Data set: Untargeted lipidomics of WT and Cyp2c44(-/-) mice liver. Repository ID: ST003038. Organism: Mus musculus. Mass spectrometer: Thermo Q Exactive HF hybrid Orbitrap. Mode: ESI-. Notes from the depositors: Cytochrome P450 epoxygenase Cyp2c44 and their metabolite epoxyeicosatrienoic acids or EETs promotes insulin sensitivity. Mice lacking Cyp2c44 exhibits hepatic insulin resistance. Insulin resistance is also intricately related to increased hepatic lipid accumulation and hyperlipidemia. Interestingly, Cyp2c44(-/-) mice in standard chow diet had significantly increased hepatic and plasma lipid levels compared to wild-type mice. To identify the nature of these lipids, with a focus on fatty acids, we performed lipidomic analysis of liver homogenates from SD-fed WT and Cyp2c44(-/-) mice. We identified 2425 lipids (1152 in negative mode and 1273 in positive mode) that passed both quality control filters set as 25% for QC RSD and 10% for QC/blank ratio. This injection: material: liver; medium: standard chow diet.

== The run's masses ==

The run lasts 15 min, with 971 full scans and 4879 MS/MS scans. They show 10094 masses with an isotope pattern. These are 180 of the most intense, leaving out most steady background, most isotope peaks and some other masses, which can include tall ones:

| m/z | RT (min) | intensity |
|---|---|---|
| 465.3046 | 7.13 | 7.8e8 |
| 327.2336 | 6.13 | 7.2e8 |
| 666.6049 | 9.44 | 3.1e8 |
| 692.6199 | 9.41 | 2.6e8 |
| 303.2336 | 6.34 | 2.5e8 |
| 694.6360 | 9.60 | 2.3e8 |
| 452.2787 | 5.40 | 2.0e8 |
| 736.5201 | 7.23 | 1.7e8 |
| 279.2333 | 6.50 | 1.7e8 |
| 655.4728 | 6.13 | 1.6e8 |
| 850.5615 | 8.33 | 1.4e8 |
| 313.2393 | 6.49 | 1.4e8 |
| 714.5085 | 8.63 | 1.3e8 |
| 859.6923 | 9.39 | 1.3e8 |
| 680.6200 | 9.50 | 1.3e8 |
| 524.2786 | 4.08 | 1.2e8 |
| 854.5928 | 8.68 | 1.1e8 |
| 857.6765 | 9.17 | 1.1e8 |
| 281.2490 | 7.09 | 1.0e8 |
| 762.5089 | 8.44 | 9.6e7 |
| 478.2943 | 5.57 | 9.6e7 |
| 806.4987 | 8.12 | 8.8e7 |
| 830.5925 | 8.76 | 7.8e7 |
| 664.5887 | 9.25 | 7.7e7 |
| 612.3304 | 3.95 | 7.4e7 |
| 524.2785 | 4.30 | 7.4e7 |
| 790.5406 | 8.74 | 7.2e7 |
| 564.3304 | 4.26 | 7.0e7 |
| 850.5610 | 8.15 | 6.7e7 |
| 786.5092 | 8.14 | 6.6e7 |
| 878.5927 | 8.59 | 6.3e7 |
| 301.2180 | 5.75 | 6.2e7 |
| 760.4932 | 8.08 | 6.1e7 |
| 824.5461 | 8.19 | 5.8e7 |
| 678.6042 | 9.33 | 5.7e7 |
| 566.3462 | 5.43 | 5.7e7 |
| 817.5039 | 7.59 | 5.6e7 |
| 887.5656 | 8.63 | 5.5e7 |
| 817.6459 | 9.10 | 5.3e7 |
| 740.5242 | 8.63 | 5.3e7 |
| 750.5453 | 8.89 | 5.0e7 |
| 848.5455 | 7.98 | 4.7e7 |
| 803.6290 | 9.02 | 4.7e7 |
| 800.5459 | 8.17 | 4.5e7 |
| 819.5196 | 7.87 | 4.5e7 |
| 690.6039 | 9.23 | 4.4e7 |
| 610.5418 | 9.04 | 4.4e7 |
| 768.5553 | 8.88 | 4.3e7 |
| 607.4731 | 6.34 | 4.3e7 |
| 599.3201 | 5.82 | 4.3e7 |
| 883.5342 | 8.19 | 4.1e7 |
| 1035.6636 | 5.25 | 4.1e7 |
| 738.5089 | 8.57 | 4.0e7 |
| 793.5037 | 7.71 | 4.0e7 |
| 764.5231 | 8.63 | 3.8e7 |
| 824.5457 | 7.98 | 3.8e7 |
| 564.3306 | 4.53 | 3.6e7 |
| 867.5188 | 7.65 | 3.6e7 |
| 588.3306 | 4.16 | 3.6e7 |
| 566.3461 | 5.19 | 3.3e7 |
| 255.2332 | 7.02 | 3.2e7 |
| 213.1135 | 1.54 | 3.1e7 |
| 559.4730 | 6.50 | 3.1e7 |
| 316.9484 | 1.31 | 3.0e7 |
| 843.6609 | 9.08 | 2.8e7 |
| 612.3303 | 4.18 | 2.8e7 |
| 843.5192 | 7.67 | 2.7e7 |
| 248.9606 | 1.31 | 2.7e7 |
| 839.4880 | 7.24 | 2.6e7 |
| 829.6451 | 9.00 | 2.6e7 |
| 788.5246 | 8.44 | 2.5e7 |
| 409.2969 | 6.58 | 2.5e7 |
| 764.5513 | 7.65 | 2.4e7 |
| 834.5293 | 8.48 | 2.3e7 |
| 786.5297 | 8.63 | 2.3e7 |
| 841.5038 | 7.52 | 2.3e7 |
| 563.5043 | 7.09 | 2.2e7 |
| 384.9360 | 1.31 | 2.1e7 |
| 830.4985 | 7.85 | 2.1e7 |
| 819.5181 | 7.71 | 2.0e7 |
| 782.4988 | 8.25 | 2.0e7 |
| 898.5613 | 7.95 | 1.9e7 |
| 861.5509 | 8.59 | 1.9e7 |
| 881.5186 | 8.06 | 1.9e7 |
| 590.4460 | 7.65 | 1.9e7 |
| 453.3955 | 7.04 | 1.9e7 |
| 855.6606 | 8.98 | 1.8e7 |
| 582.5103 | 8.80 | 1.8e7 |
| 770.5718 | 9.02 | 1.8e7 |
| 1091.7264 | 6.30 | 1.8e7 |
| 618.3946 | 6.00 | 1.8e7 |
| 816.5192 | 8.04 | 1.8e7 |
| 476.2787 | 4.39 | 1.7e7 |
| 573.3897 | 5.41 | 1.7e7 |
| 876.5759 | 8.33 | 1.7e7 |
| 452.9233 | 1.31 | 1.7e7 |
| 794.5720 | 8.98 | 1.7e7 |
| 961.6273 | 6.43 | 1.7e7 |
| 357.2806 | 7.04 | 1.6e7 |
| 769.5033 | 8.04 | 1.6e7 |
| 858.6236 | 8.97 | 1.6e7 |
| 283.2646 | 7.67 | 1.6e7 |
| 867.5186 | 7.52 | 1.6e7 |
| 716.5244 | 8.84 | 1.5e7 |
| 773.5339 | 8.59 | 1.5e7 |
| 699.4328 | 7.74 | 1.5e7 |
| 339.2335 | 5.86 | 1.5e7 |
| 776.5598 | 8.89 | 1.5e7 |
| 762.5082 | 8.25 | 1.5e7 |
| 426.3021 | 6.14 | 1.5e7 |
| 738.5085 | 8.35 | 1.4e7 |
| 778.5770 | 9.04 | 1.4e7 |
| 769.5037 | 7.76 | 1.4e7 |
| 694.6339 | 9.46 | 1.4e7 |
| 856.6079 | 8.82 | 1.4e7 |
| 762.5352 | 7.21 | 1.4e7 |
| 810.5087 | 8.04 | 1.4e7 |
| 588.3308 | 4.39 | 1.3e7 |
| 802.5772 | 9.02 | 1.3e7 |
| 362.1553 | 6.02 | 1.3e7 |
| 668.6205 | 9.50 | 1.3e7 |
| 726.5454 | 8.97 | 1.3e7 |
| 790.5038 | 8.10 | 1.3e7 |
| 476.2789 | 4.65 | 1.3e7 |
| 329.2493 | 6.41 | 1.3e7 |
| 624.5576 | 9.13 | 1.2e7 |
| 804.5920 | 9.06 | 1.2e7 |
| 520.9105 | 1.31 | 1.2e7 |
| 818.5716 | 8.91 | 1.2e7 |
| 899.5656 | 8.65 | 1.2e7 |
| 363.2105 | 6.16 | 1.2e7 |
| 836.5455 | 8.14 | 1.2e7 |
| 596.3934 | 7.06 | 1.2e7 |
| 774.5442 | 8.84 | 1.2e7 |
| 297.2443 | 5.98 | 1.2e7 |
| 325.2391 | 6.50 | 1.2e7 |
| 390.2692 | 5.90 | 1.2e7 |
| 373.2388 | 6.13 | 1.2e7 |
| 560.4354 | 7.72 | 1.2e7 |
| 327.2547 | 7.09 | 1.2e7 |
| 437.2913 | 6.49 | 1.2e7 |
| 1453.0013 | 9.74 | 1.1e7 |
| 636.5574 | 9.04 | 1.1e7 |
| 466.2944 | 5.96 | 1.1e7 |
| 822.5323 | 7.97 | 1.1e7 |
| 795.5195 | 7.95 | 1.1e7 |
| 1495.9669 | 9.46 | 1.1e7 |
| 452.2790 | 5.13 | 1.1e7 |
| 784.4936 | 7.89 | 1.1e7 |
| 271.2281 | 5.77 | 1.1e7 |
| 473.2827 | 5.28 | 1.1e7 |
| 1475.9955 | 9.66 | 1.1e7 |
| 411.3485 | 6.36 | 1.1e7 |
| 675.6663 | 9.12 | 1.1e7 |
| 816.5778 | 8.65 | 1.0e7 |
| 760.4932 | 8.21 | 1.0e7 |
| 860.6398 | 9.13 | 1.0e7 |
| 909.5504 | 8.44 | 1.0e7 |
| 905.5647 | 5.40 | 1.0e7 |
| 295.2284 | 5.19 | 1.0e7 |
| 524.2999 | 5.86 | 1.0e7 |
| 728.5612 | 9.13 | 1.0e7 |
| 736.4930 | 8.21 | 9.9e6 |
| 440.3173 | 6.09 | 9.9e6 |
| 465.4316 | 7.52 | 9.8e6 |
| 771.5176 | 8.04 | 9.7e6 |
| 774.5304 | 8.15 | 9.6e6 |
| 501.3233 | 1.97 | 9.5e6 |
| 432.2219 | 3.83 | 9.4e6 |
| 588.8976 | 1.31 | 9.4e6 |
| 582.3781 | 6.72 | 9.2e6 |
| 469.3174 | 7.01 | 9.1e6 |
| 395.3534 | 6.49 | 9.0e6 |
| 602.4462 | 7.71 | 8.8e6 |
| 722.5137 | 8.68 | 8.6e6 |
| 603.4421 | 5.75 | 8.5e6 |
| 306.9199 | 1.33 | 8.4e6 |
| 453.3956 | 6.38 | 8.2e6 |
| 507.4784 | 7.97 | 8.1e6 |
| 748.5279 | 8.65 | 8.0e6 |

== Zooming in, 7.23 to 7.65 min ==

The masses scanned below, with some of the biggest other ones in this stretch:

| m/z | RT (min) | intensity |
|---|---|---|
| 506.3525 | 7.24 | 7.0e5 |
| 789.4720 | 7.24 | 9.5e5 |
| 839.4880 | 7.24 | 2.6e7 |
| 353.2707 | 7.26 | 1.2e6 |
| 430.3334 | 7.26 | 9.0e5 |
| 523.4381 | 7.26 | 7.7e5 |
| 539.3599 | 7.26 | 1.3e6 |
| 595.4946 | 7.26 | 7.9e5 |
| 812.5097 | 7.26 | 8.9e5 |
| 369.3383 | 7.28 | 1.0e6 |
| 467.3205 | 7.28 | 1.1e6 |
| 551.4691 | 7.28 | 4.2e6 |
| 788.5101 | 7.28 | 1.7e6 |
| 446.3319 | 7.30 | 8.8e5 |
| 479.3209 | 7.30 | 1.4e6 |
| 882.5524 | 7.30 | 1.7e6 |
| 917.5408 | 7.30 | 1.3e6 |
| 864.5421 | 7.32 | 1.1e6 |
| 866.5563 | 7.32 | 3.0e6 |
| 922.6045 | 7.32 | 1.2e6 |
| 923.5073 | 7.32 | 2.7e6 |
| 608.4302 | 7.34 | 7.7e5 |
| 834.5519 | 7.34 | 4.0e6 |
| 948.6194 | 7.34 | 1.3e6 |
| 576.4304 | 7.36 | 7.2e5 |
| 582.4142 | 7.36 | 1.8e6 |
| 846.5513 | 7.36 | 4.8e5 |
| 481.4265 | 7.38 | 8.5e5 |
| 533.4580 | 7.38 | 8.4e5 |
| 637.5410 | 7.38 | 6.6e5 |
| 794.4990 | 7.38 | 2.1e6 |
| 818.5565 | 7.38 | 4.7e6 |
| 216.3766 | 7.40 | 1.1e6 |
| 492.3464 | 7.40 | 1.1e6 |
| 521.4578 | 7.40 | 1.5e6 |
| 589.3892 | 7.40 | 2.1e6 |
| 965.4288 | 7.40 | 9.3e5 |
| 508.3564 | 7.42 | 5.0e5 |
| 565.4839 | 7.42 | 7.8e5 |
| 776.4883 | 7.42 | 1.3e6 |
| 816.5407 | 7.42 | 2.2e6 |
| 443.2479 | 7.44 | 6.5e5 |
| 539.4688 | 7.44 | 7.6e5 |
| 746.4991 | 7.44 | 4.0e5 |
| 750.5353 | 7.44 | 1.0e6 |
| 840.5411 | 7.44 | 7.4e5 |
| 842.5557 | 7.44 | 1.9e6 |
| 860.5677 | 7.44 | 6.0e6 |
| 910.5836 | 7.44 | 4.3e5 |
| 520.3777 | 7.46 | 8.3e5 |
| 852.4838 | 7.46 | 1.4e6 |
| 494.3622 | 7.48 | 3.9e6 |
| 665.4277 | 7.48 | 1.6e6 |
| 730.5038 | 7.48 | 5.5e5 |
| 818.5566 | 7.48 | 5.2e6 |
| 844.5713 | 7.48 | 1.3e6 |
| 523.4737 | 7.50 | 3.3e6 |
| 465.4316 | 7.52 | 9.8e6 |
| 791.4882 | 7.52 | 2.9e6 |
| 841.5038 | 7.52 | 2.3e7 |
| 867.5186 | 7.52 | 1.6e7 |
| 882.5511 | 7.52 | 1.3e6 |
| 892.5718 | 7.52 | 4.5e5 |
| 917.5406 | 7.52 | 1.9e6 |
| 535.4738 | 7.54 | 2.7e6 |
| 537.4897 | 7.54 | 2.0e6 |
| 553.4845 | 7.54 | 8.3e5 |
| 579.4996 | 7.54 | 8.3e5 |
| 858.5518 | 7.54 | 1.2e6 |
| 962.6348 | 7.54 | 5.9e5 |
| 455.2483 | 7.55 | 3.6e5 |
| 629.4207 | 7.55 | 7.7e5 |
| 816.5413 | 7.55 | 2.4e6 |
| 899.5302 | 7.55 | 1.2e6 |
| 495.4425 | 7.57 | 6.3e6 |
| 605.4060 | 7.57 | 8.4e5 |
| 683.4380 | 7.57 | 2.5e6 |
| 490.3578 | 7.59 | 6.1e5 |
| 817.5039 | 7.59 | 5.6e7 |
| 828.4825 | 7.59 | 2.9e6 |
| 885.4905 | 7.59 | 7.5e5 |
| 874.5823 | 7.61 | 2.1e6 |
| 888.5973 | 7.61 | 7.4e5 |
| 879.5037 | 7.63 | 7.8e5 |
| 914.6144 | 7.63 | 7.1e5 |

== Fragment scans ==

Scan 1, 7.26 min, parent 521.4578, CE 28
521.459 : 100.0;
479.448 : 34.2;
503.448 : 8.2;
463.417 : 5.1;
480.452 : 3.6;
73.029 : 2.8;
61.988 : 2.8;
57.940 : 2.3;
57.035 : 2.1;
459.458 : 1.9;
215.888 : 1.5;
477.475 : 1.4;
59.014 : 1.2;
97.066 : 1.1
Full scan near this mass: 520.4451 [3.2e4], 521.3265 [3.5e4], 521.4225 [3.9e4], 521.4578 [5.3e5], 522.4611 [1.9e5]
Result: The ion is C33H61O4-. Estimated probability 0.98.
Peak formulas, by exact mass: 57.035: C3H5O-; 73.029: C3H5O2-; 459.458: C32H59O- loss of CH2O3; 463.417: C30H55O3- loss of C3H6O; 479.448: C31H59O3- loss of C2H2O; 503.448: C33H59O3- loss of H2O; 521.459: precursor

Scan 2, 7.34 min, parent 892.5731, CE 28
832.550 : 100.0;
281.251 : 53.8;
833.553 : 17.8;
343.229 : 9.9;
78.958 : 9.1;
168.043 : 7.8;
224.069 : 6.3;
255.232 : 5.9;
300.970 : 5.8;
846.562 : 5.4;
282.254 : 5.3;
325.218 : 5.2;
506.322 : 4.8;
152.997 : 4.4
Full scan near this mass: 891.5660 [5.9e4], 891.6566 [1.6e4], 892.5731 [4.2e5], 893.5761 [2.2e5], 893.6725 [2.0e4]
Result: Lipid PC 40:7;O (C48H82NO9P, [M+HCOO]-); chains and positions are not fixed. Estimated probability 0.96.
Peak formulas, by exact mass: 78.958: O3P-; 152.997: C3H6O5P-; 168.043: C4H11NO4P-; 224.069: C7H15NO5P-; 255.232: C16H31O2-; 325.218: C22H29O2-; 343.229: C22H31O3-; 832.550: C47H79NO9P- loss of C2H4O2

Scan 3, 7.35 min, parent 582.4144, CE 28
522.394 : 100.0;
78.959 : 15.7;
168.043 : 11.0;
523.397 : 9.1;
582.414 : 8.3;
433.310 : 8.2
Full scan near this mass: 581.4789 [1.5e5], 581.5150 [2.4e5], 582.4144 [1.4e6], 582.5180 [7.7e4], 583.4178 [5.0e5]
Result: The ion is C29H61NO8P-. Estimated probability 0.99. Likely class: Glycerophospholipids.
Peak formulas, by exact mass: 78.959: O3P-; 168.043: C4H11NO4P-; 433.310: C23H46O5P-; 522.394: C27H57NO6P- loss of C2H4O2; 582.414: precursor

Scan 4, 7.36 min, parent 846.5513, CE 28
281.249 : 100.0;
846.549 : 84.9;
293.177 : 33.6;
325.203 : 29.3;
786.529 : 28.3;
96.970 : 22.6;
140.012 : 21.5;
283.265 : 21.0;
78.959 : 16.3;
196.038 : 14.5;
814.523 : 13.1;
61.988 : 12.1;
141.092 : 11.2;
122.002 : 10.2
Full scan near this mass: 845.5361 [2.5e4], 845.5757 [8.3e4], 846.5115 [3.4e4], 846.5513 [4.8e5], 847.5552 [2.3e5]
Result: Mass differences fit C2H4O2 to 786.529. Fragments with one fitting formula: 141.092 C8H13O2-.

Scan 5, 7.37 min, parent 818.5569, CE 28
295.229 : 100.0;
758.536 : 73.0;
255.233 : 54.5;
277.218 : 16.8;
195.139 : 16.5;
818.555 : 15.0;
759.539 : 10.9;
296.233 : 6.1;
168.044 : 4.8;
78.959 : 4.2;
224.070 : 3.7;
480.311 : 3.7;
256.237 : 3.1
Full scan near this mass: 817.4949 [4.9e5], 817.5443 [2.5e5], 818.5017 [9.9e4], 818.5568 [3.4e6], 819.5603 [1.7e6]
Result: A weak lead: PC 34:2;O, C42H80NO9P, [M+HCOO]-. Estimated probability 0.70.
Peak formulas, by exact mass: 78.959: O3P-; 168.044: C4H11NO4P-; 195.139: C12H19O2-; 255.233: C16H31O2-; 277.218: C18H29O2-; 295.229: C18H31O3-; 758.536: C41H77NO9P- loss of C2H4O2; 818.555: precursor

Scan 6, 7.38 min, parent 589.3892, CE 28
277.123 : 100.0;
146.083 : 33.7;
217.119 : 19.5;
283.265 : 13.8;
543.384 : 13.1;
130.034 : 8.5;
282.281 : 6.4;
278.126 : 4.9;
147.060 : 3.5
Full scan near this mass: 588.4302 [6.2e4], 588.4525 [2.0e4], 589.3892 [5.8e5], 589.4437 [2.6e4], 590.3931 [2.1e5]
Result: The ion is C30H57N2O7S-. Estimated probability 0.98. Likely class: Fatty Acyls.
Peak formulas, by exact mass: 130.034: C5H8NOS-; 146.083: C6H12NO3-; 217.119: C9H17N2O4-; 282.281: C18H36NO-; 283.265: C18H35O2-; 543.384: C29H55N2O5S- loss of CH2O2

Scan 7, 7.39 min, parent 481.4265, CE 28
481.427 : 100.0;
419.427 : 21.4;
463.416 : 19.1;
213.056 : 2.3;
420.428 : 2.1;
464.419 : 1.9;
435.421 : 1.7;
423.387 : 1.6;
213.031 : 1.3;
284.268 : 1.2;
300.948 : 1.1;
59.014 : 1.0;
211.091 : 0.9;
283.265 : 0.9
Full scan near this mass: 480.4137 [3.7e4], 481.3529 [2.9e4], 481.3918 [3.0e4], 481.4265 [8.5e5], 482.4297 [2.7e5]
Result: The ion is C30H57O4-. Estimated probability 1.00. Likely class: Fatty Acyls.
Peak formulas, by exact mass: 59.014: C2H3O2-; 283.265: C18H35O2-; 419.427: C29H55O- loss of CH2O3; 435.421: C29H55O2- loss of CH2O2; 463.416: C30H55O3- loss of H2O; 481.427: precursor

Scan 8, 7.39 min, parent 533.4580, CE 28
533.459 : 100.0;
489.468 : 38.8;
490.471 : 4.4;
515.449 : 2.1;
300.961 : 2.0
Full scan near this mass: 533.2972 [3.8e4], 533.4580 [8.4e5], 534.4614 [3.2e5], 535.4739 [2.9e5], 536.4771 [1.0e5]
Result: The ion is C34H61O4-. This ion alone may not settle the call. Estimated probability 0.96.
Peak formulas, by exact mass: 489.468: C33H61O2- loss of CO2; 515.449: C34H59O3- loss of H2O; 533.459: precursor

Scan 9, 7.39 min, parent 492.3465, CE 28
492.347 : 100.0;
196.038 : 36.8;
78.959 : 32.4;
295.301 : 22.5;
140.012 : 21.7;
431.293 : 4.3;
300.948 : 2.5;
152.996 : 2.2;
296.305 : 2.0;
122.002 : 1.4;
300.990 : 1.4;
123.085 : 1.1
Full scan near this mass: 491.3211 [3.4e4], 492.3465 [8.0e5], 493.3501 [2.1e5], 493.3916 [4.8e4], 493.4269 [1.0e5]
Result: The ion is C25H51NO6P-. Estimated probability 1.00. Likely class: Glycerophospholipids.
Peak formulas, by exact mass: 78.959: O3P-; 140.012: C2H7NO4P-; 152.996: C3H6O5P-; 196.038: C5H11NO5P-; 295.301: C20H39O-; 431.293: C23H44O5P- loss of C2H7NO; 492.347: precursor

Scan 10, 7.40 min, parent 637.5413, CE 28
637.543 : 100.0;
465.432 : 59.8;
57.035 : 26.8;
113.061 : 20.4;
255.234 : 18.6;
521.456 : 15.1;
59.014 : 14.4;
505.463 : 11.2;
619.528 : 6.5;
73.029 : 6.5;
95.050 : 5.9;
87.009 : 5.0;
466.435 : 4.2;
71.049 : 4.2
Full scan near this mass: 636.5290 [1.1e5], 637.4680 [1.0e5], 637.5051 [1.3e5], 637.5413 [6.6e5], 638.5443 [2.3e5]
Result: Formula only (level 4): C39H74O6, [M-H]-.
Peak formulas, by exact mass: 57.035: C3H5O-; 59.014: C2H3O2-; 71.049: C4H7O-; 73.029: C3H5O2-; 87.009: C3H3O3-; 95.050: C6H7O-; 113.061: C6H9O2-; 255.234: C16H31O2-; 465.432: C30H57O3-; 505.463: C33H61O3-; 637.543: precursor

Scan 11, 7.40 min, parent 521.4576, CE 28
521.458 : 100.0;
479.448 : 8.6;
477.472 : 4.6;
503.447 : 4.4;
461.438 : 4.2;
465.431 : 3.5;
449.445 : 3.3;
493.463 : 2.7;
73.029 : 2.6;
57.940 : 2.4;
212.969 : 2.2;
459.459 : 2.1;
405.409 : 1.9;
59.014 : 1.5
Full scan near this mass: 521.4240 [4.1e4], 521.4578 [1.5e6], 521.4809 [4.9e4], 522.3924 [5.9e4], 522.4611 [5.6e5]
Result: Ion formula probably C33H61O4-. Estimated probability 0.88.
Peak formulas, by exact mass: 59.014: C2H3O2-; 73.029: C3H5O2-; 405.409: C28H53O-; 459.459: C32H59O- loss of CH2O3; 461.438: C31H57O2- loss of C2H4O2; 465.431: C30H57O3- loss of C3H4O; 479.448: C31H59O3- loss of C2H2O; 493.463: C32H61O3- loss of CO; 503.447: C33H59O3- loss of H2O; 521.458: precursor

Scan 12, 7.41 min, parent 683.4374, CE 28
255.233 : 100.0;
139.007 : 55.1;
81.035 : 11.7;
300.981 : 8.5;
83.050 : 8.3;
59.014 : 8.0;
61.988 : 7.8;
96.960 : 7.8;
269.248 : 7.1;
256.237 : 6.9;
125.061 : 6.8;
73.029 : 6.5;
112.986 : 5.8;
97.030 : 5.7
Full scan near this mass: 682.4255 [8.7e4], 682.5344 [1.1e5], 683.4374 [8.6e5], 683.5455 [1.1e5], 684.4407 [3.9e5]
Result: Fragments with one fitting formula: 125.061 C7H9O2-, 97.030 C5H5O2-, 83.050 C5H7O-, 81.035 C5H5O-, 73.029 C3H5O2-, 59.014 C2H3O2-.

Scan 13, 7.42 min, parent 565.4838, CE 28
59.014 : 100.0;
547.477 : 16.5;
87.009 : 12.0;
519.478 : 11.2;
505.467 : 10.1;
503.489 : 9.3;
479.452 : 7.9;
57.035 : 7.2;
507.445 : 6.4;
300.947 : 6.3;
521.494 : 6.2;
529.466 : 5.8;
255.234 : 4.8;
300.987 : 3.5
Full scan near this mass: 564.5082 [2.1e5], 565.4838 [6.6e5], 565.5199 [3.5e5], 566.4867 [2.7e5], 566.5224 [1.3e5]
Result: The ion is C35H65O5-. Estimated probability 0.99. Likely class: Fatty Acyls.
Peak formulas, by exact mass: 57.035: C3H5O-; 59.014: C2H3O2-; 87.009: C3H3O3-; 255.234: C16H31O2-; 519.478: C34H63O3- loss of CH2O2; 521.494: C34H65O3- loss of CO2

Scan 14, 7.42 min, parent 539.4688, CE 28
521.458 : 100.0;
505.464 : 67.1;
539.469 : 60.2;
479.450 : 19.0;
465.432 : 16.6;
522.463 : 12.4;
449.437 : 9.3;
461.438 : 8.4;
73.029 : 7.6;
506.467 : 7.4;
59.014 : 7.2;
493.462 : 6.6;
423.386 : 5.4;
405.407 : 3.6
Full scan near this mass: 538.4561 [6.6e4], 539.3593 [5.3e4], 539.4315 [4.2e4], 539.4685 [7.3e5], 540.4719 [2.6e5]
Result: The ion is C33H63O5-. Estimated probability 0.98.
Peak formulas, by exact mass: 59.014: C2H3O2-; 73.029: C3H5O2-; 423.386: C27H51O3-; 449.437: C30H57O2- loss of C3H6O3; 461.438: C31H57O2- loss of C2H6O3; 465.432: C30H57O3- loss of C3H6O2; 493.462: C32H61O3- loss of CH2O2; 521.458: C33H61O4- loss of H2O; 539.469: precursor

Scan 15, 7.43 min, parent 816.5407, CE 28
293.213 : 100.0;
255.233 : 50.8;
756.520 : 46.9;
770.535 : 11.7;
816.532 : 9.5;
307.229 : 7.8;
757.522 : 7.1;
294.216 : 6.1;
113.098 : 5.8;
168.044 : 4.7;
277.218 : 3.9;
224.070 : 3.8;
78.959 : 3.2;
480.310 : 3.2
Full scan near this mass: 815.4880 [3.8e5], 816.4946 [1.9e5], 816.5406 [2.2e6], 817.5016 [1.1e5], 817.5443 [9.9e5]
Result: The ion is C43H79NO11P-. Estimated probability 0.99. Likely class: Glycerophospholipids.
Peak formulas, by exact mass: 113.098: C7H13O-; 168.044: C4H11NO4P-; 255.233: C16H31O2-; 293.213: C18H29O3-; 307.229: C19H31O3-; 756.520: C41H75NO9P- loss of C2H4O2; 770.535: C42H77NO9P- loss of CH2O2; 816.532: precursor

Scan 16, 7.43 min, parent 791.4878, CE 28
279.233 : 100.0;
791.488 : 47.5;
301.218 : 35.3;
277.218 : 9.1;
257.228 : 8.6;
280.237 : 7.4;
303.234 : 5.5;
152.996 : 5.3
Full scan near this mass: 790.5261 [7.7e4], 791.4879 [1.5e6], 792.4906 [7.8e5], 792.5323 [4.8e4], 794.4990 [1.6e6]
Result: Fragments are those of a phosphatidylglycerol (or its isomer BMP). Mass fits PG 18:2_20:5, C44H73O10P, as [M-H]-. Double-bond positions are not determined.
Peak formulas, by exact mass: 152.996: C3H6O5P-; 257.228: C19H29-; 277.218: C18H29O2-; 279.233: C18H31O2-; 301.218: C20H29O2-; 303.234: C20H31O2-; 791.488: precursor

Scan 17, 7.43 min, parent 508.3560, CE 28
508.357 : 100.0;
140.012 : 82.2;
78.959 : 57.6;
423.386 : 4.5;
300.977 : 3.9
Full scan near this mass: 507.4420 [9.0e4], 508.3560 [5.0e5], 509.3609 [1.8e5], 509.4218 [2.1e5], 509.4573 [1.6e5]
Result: [M-H]- of C29H52NO4P; best candidate, uncertain: CC(C)CCCC(C)C1CCC2C3CC=C4CC(OP(=O)(O)OCCN)CCC4(C)C3CCC12C. Estimated probability 0.56.
Candidates for C29H52NO4P [M-H]-, with the chance of each: CC(C)CCCC(C)C1CCC2C3CC=C4CC(OP(=O)(O)OCCN)CCC4(C)C3CCC12C (0.56); something else (0.44)
Peak formulas, by exact mass: 78.959: O3P-; 140.012: C2H7NO4P-; 508.357: precursor

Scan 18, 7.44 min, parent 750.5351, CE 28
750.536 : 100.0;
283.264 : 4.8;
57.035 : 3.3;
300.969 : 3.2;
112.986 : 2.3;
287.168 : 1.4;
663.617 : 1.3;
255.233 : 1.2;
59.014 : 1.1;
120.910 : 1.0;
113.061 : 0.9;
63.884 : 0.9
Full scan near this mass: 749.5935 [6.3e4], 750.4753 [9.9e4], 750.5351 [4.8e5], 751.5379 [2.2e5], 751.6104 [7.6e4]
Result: Fragments with one fitting formula: 113.061 C6H9O2-, 59.014 C2H3O2-, 57.035 C3H5O-.

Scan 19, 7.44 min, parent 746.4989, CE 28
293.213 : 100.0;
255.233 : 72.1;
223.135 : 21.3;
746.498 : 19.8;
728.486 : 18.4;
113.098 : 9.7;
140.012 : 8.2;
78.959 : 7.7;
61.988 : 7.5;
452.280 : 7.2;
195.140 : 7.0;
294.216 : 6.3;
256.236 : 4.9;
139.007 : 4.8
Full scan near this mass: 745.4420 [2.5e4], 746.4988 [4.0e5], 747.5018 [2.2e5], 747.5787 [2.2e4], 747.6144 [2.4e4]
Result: Lipid PE 34:2;O2 (C39H74NO10P, [M-H]-); chains and positions are not fixed. Estimated probability 0.97.
Peak formulas, by exact mass: 78.959: O3P-; 113.098: C7H13O-; 140.012: C2H7NO4P-; 195.140: C12H19O2-; 223.135: C13H19O3-; 255.233: C16H31O2-; 293.213: C18H29O3-; 452.280: C21H43NO7P-; 728.486: C39H71NO9P- loss of H2O; 746.498: precursor

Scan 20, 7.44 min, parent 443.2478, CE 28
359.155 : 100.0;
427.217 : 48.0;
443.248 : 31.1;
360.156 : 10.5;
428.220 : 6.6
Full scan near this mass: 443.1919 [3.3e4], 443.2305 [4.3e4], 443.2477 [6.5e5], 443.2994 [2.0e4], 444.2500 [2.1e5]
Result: Candidate ion formulas, none certain: C23H39O6S-, score 0.87. If right, neutral C23H40O6S, [M-H]-. If C23H39O6S-: fragments: 427.217 C22H35O6S-, 359.155 C17H27O6S-.

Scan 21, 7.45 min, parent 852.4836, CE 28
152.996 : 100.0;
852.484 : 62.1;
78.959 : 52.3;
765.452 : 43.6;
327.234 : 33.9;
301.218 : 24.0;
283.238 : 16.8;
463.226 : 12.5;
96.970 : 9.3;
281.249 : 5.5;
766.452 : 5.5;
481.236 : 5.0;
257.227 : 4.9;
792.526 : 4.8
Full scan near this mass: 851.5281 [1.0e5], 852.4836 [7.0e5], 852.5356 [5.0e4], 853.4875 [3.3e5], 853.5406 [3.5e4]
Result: [M-H]- of PS 20:5_22:6, C48H72NO10P (rule-based lipid annotation).
Peak formulas, by exact mass: 78.959: O3P-; 96.970: H2O4P-; 152.996: C3H6O5P-; 257.227: C19H29-; 281.249: C18H33O2-; 301.218: C20H29O2-; 327.234: C22H31O2-; 463.226: C25H36O6P-; 481.236: C25H38O7P-; 765.452: C45H66O8P- loss of C3H5NO2; 852.484: precursor

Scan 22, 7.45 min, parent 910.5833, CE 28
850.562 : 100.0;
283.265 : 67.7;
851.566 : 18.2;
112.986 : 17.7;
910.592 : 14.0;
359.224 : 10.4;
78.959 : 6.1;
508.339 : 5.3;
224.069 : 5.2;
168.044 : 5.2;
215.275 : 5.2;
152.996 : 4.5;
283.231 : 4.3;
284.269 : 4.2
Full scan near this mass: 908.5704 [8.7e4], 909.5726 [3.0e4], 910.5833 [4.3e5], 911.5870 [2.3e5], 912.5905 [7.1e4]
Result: Probably PC 40:6;O2, C48H84NO10P, as [M+HCOO]-. Estimated probability 0.83.
Peak formulas, by exact mass: 78.959: O3P-; 152.996: C3H6O5P-; 168.044: C4H11NO4P-; 224.069: C7H15NO5P-; 283.265: C18H35O2-; 359.224: C22H31O4-; 850.562: C47H81NO10P- loss of C2H4O2; 910.592: precursor

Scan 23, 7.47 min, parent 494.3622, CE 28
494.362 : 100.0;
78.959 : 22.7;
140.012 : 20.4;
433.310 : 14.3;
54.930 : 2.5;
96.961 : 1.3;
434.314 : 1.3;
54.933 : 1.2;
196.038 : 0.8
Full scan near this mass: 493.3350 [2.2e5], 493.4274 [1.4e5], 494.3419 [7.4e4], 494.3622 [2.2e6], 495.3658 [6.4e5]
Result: Likely formula C25H54NO6P ([M-H]-, ion C25H53NO6P-). Estimated probability 0.97.
Peak formulas, by exact mass: 78.959: O3P-; 140.012: C2H7NO4P-; 433.310: C23H46O5P- loss of C2H7NO; 494.362: precursor

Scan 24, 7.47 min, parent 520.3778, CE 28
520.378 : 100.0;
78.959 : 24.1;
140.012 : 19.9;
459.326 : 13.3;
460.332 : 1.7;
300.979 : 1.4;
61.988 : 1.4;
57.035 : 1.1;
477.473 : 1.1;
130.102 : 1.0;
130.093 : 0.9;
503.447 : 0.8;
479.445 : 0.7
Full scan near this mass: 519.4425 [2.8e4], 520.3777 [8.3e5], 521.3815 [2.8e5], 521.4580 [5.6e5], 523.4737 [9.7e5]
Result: The ion is C27H55NO6P-. Estimated probability 0.95. Likely class: Glycerophospholipids.
Peak formulas, by exact mass: 57.035: C3H5O-; 78.959: O3P-; 140.012: C2H7NO4P-; 459.326: C25H48O5P- loss of C2H7NO; 520.378: precursor

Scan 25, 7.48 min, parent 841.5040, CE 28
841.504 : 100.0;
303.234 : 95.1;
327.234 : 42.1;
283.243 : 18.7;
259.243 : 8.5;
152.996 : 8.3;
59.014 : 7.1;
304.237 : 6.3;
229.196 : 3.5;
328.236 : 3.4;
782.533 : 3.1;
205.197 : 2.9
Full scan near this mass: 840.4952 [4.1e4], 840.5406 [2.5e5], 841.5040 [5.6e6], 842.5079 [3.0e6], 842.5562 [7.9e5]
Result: phosphatidylglycerol (or its isomer BMP); PG 20:4_22:6; C48H75O10P; [M-H]-.
Peak formulas, by exact mass: 59.014: C2H3O2-; 152.996: C3H6O5P-; 259.243: C19H31-; 283.243: C21H31-; 303.234: C20H31O2-; 327.234: C22H31O2-; 841.504: precursor

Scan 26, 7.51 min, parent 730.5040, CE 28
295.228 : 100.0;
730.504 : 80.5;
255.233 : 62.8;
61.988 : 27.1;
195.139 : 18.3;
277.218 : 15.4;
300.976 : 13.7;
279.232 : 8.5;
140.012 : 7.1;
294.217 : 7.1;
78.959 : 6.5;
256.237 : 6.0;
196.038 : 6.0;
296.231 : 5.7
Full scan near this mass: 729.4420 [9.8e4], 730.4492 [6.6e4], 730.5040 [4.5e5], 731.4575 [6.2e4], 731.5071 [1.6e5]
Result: The ion is C39H73NO9P-. Estimated probability 1.00. Likely class: Glycerophospholipids.
Peak formulas, by exact mass: 78.959: O3P-; 140.012: C2H7NO4P-; 195.139: C12H19O2-; 196.038: C5H11NO5P-; 255.233: C16H31O2-; 277.218: C18H29O2-; 295.228: C18H31O3-; 730.504: precursor

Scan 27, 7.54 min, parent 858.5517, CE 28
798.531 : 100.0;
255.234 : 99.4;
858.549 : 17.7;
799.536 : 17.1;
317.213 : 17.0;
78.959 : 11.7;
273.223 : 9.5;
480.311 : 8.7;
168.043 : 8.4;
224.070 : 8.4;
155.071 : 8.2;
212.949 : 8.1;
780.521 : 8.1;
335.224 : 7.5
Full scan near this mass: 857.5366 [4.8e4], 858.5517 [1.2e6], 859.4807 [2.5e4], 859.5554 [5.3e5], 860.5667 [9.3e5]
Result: Probably PC 36:4;O2, C44H80NO10P, as [M+HCOO]-. Estimated probability 0.78.
Peak formulas, by exact mass: 78.959: O3P-; 155.071: C8H11O3-; 168.043: C4H11NO4P-; 224.070: C7H15NO5P-; 255.234: C16H31O2-; 273.223: C19H29O-; 317.213: C20H29O3-; 335.224: C20H31O4-; 480.311: C23H47NO7P-; 780.521: C43H75NO9P- loss of C2H6O3; 798.531: C43H77NO10P- loss of C2H4O2; 858.549: precursor

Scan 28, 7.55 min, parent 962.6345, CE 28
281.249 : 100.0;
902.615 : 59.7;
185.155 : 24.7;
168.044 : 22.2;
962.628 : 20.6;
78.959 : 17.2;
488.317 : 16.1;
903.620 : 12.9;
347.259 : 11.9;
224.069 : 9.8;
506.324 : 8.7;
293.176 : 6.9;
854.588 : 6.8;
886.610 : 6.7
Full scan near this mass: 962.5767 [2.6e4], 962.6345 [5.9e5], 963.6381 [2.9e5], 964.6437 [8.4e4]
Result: Mass differences fit C2H4O2 to 902.615.

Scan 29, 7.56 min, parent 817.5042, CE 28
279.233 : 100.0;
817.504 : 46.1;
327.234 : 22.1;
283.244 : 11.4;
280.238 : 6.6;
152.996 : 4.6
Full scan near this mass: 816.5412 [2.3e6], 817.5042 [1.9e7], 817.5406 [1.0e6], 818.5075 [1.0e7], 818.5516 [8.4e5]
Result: Lipid: PG 18:2_22:6 (C46H75O10P, [M-H]-). Double-bond positions are not determined.
Peak formulas, by exact mass: 152.996: C3H6O5P-; 279.233: C18H31O2-; 283.244: C21H31-; 327.234: C22H31O2-; 817.504: precursor

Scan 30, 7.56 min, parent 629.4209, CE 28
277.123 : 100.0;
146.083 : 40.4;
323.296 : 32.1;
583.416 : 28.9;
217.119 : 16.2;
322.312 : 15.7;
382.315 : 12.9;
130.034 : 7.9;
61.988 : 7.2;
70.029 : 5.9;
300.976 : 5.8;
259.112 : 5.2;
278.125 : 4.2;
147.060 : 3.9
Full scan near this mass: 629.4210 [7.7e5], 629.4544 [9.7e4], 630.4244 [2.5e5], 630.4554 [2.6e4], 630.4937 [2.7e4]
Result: Mass differences fit CH2O2 to 583.416. Fragments with one fitting formula: 146.083 C6H12NO3-.

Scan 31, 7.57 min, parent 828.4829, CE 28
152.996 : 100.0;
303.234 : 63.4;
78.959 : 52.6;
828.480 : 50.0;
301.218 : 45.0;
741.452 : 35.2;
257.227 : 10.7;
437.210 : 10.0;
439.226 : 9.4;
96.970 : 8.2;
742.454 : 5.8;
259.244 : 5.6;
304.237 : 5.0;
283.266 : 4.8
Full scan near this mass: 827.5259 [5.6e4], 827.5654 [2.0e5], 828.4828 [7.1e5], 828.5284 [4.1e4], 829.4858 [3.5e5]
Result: Fragments are those of a phosphatidylserine. Mass fits PS 20:4_20:5, C46H72NO10P, as [M-H]-. Double-bond positions are not determined.
Peak formulas, by exact mass: 78.959: O3P-; 96.970: H2O4P-; 152.996: C3H6O5P-; 257.227: C19H29-; 259.244: C19H31-; 301.218: C20H29O2-; 303.234: C20H31O2-; 437.210: C23H34O6P-; 439.226: C23H36O6P-; 741.452: C43H66O8P- loss of C3H5NO2; 828.480: precursor

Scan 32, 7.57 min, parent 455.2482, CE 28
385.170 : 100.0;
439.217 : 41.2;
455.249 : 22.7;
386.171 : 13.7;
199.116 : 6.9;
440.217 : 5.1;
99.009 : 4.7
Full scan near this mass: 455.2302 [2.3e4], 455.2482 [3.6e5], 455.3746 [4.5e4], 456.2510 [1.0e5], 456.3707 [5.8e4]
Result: Candidate ion formulas, none certain: C24H39O6S-, score 0.89. If right, neutral C24H40O6S, [M-H]-. If C24H39O6S-: fragment formulas: 439.217 C23H35O6S-, 385.170 C19H29O6S-, 199.116 C11H19OS-, 99.009 C4H3O3-.

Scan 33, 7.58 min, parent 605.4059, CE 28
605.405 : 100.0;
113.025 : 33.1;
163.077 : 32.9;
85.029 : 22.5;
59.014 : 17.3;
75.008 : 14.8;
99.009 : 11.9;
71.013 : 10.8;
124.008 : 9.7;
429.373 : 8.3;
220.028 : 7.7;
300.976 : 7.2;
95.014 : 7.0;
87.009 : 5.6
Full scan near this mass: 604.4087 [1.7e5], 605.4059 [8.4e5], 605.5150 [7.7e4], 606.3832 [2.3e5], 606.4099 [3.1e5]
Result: The ion is C35H57O8-. Estimated probability 1.00.
Peak formulas, by exact mass: 59.014: C2H3O2-; 71.013: C3H3O2-; 75.008: C2H3O3-; 85.029: C4H5O2-; 87.009: C3H3O3-; 95.014: C5H3O2-; 99.009: C4H3O3-; 113.025: C5H5O3-; 163.077: C10H11O2-; 429.373: C29H49O2-; 605.405: precursor

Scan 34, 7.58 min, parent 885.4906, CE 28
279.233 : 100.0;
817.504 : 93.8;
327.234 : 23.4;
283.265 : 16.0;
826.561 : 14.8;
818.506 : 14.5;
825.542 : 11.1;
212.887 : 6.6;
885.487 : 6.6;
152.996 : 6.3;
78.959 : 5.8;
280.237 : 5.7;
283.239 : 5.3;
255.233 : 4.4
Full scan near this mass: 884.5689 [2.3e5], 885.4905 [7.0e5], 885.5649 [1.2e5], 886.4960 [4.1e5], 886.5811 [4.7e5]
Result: Comes out with scan 29, and the two masses fit one molecule, C46H75O10P, as [M-H]- there and [M-H+HCOONa]- here. That would make the ion C47H75NaO12P-.
Peak formulas, by exact mass: 78.959: O3P-; 255.233: C16H31O2-; 279.233: C18H31O2-; 283.265: C18H35O2-; 327.234: C22H31O2-; 885.487: precursor

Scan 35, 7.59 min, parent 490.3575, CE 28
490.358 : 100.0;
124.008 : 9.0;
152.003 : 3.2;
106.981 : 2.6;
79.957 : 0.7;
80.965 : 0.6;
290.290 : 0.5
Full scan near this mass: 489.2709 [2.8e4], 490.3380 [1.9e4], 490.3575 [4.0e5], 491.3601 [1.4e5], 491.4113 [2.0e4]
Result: Likely formula C26H53NO5S ([M-H]-, ion C26H52NO5S-). Estimated probability 0.97. Likely class: Fatty Acyls.
Candidates for C26H53NO5S [M-H]-, with the chance of each: CCCCCCCCCCCCCCCCCCCCCCC(O)C(=O)NCCS(=O)(=O)O (in silico) (0.17); something else (0.83)
Peak formulas, by exact mass: 80.965: HO3S-; 106.981: C2H3O3S-; 124.008: C2H6NO3S-; 152.003: C3H6NO4S-; 490.358: precursor

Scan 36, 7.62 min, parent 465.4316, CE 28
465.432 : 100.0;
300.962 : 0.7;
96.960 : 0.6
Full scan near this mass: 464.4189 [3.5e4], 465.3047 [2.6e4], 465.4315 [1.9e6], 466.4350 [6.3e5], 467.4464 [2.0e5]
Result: The ion is C30H57O3-. May be an in-source fragment.

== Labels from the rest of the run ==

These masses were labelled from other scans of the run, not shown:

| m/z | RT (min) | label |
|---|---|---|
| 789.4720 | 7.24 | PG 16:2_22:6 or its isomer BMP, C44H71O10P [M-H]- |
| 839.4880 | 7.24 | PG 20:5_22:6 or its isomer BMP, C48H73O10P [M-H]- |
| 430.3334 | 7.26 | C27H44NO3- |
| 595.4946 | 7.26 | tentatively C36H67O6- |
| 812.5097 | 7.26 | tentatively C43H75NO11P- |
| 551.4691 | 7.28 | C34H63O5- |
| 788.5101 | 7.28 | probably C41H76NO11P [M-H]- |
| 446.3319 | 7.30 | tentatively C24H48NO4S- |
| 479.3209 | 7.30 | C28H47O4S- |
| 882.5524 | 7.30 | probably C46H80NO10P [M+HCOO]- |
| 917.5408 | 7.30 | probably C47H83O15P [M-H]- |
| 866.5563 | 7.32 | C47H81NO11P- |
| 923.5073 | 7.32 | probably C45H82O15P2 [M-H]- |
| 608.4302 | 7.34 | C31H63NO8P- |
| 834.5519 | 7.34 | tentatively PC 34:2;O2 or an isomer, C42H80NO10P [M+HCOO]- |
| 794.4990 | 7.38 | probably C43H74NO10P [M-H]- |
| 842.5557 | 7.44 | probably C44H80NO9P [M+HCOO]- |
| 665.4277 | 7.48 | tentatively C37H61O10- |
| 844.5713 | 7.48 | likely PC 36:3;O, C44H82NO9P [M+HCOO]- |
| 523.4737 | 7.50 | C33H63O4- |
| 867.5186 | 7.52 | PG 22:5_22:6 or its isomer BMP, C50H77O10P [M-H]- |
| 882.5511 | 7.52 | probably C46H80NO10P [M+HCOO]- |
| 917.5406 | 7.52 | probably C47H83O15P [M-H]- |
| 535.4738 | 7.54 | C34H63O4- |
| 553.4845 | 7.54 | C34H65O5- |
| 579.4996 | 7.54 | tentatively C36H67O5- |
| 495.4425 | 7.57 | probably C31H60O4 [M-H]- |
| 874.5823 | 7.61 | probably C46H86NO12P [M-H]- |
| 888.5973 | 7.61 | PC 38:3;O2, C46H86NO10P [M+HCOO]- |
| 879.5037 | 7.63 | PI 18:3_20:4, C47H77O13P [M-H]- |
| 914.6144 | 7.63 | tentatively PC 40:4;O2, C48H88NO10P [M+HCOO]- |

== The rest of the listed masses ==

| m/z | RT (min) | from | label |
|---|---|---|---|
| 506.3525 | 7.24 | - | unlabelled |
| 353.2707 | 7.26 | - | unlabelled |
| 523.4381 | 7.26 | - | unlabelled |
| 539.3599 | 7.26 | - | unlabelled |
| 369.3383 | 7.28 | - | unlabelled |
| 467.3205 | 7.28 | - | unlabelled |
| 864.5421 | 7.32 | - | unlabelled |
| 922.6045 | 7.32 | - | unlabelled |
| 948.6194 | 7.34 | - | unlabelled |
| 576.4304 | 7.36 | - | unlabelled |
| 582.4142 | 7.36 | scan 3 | C29H61NO8P- |
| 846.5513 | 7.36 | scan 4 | unlabelled |
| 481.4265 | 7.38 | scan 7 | C30H57O4- |
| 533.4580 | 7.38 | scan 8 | probably C34H61O4- |
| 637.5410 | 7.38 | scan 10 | probably C39H74O6 [M-H]- |
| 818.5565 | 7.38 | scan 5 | tentatively PC 34:2;O, C42H80NO9P [M+HCOO]- |
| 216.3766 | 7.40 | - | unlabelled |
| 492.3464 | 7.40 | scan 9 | C25H51NO6P- |
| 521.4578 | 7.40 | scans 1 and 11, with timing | C33H61O4-, probably an in-source fragment of the molecule that gives 539.4688 (C33H63O5-) |
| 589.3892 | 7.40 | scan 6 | C30H57N2O7S- |
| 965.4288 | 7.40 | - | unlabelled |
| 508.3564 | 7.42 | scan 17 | tentatively CC(C)CCCC(C)C1CCC2C3CC=C4CC(OP(=O)(O)OCCN)CCC4(C)C3CCC12C, C29H52NO4P [M-H]- |
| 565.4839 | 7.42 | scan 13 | C35H65O5- |
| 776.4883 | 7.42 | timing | probably [M-H-H2O]- of the molecule that gives 794.4990 (C43H74NO10P) |
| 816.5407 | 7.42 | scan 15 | C43H79NO11P- |
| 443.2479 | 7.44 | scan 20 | unlabelled |
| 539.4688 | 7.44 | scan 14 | C33H63O5- |
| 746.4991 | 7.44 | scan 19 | PE 34:2;O2, C39H74NO10P [M-H]- |
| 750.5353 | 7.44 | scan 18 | unlabelled |
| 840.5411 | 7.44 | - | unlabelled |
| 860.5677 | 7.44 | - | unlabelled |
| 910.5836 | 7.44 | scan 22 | likely PC 40:6;O2, C48H84NO10P [M+HCOO]- |
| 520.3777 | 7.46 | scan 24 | C27H55NO6P- |
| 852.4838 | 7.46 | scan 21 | PS 20:5_22:6, C48H72NO10P [M-H]- |
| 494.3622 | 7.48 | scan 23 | probably C25H54NO6P [M-H]- |
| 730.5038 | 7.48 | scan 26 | C39H73NO9P- |
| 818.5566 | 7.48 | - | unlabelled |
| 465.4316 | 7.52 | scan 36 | probably C30H57O3- |
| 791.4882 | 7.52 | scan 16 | PG 18:2_20:5 or its isomer BMP, C44H73O10P [M-H]- |
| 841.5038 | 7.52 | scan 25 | PG 20:4_22:6 or its isomer BMP, C48H75O10P [M-H]- |
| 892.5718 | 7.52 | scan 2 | PC 40:7;O, C48H82NO9P [M+HCOO]- |
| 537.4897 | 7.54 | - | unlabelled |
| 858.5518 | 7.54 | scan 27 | likely PC 36:4;O2, C44H80NO10P [M+HCOO]- |
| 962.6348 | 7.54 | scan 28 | unlabelled |
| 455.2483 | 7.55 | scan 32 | unlabelled |
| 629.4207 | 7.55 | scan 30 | unlabelled |
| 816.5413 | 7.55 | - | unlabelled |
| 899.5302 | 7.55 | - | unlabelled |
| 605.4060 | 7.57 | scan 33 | C35H57O8- |
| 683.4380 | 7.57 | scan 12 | unlabelled |
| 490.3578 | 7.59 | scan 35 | probably C26H53NO5S [M-H]- |
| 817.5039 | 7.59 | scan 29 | PG 18:2_22:6 or its isomer BMP, C46H75O10P [M-H]- |
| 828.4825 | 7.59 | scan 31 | PS 20:4_20:5, C46H72NO10P [M-H]- |
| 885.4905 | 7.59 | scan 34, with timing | probably [M-H+HCOONa]- of the molecule that gives 817.5039 (PG 18:2_22:6 or its isomer BMP) |

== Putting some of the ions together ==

- At 7.38 min, 2 masses probably come from one molecule, C43H74NO10P: 794.4990 [M-H]- and 776.4883 [M-H-H2O]-.
- At 7.59 min, 2 masses probably come from one molecule, PG 18:2_22:6 or its isomer BMP (C46H75O10P): 817.5039 [M-H]- and 885.4905 [M-H+HCOONa]-.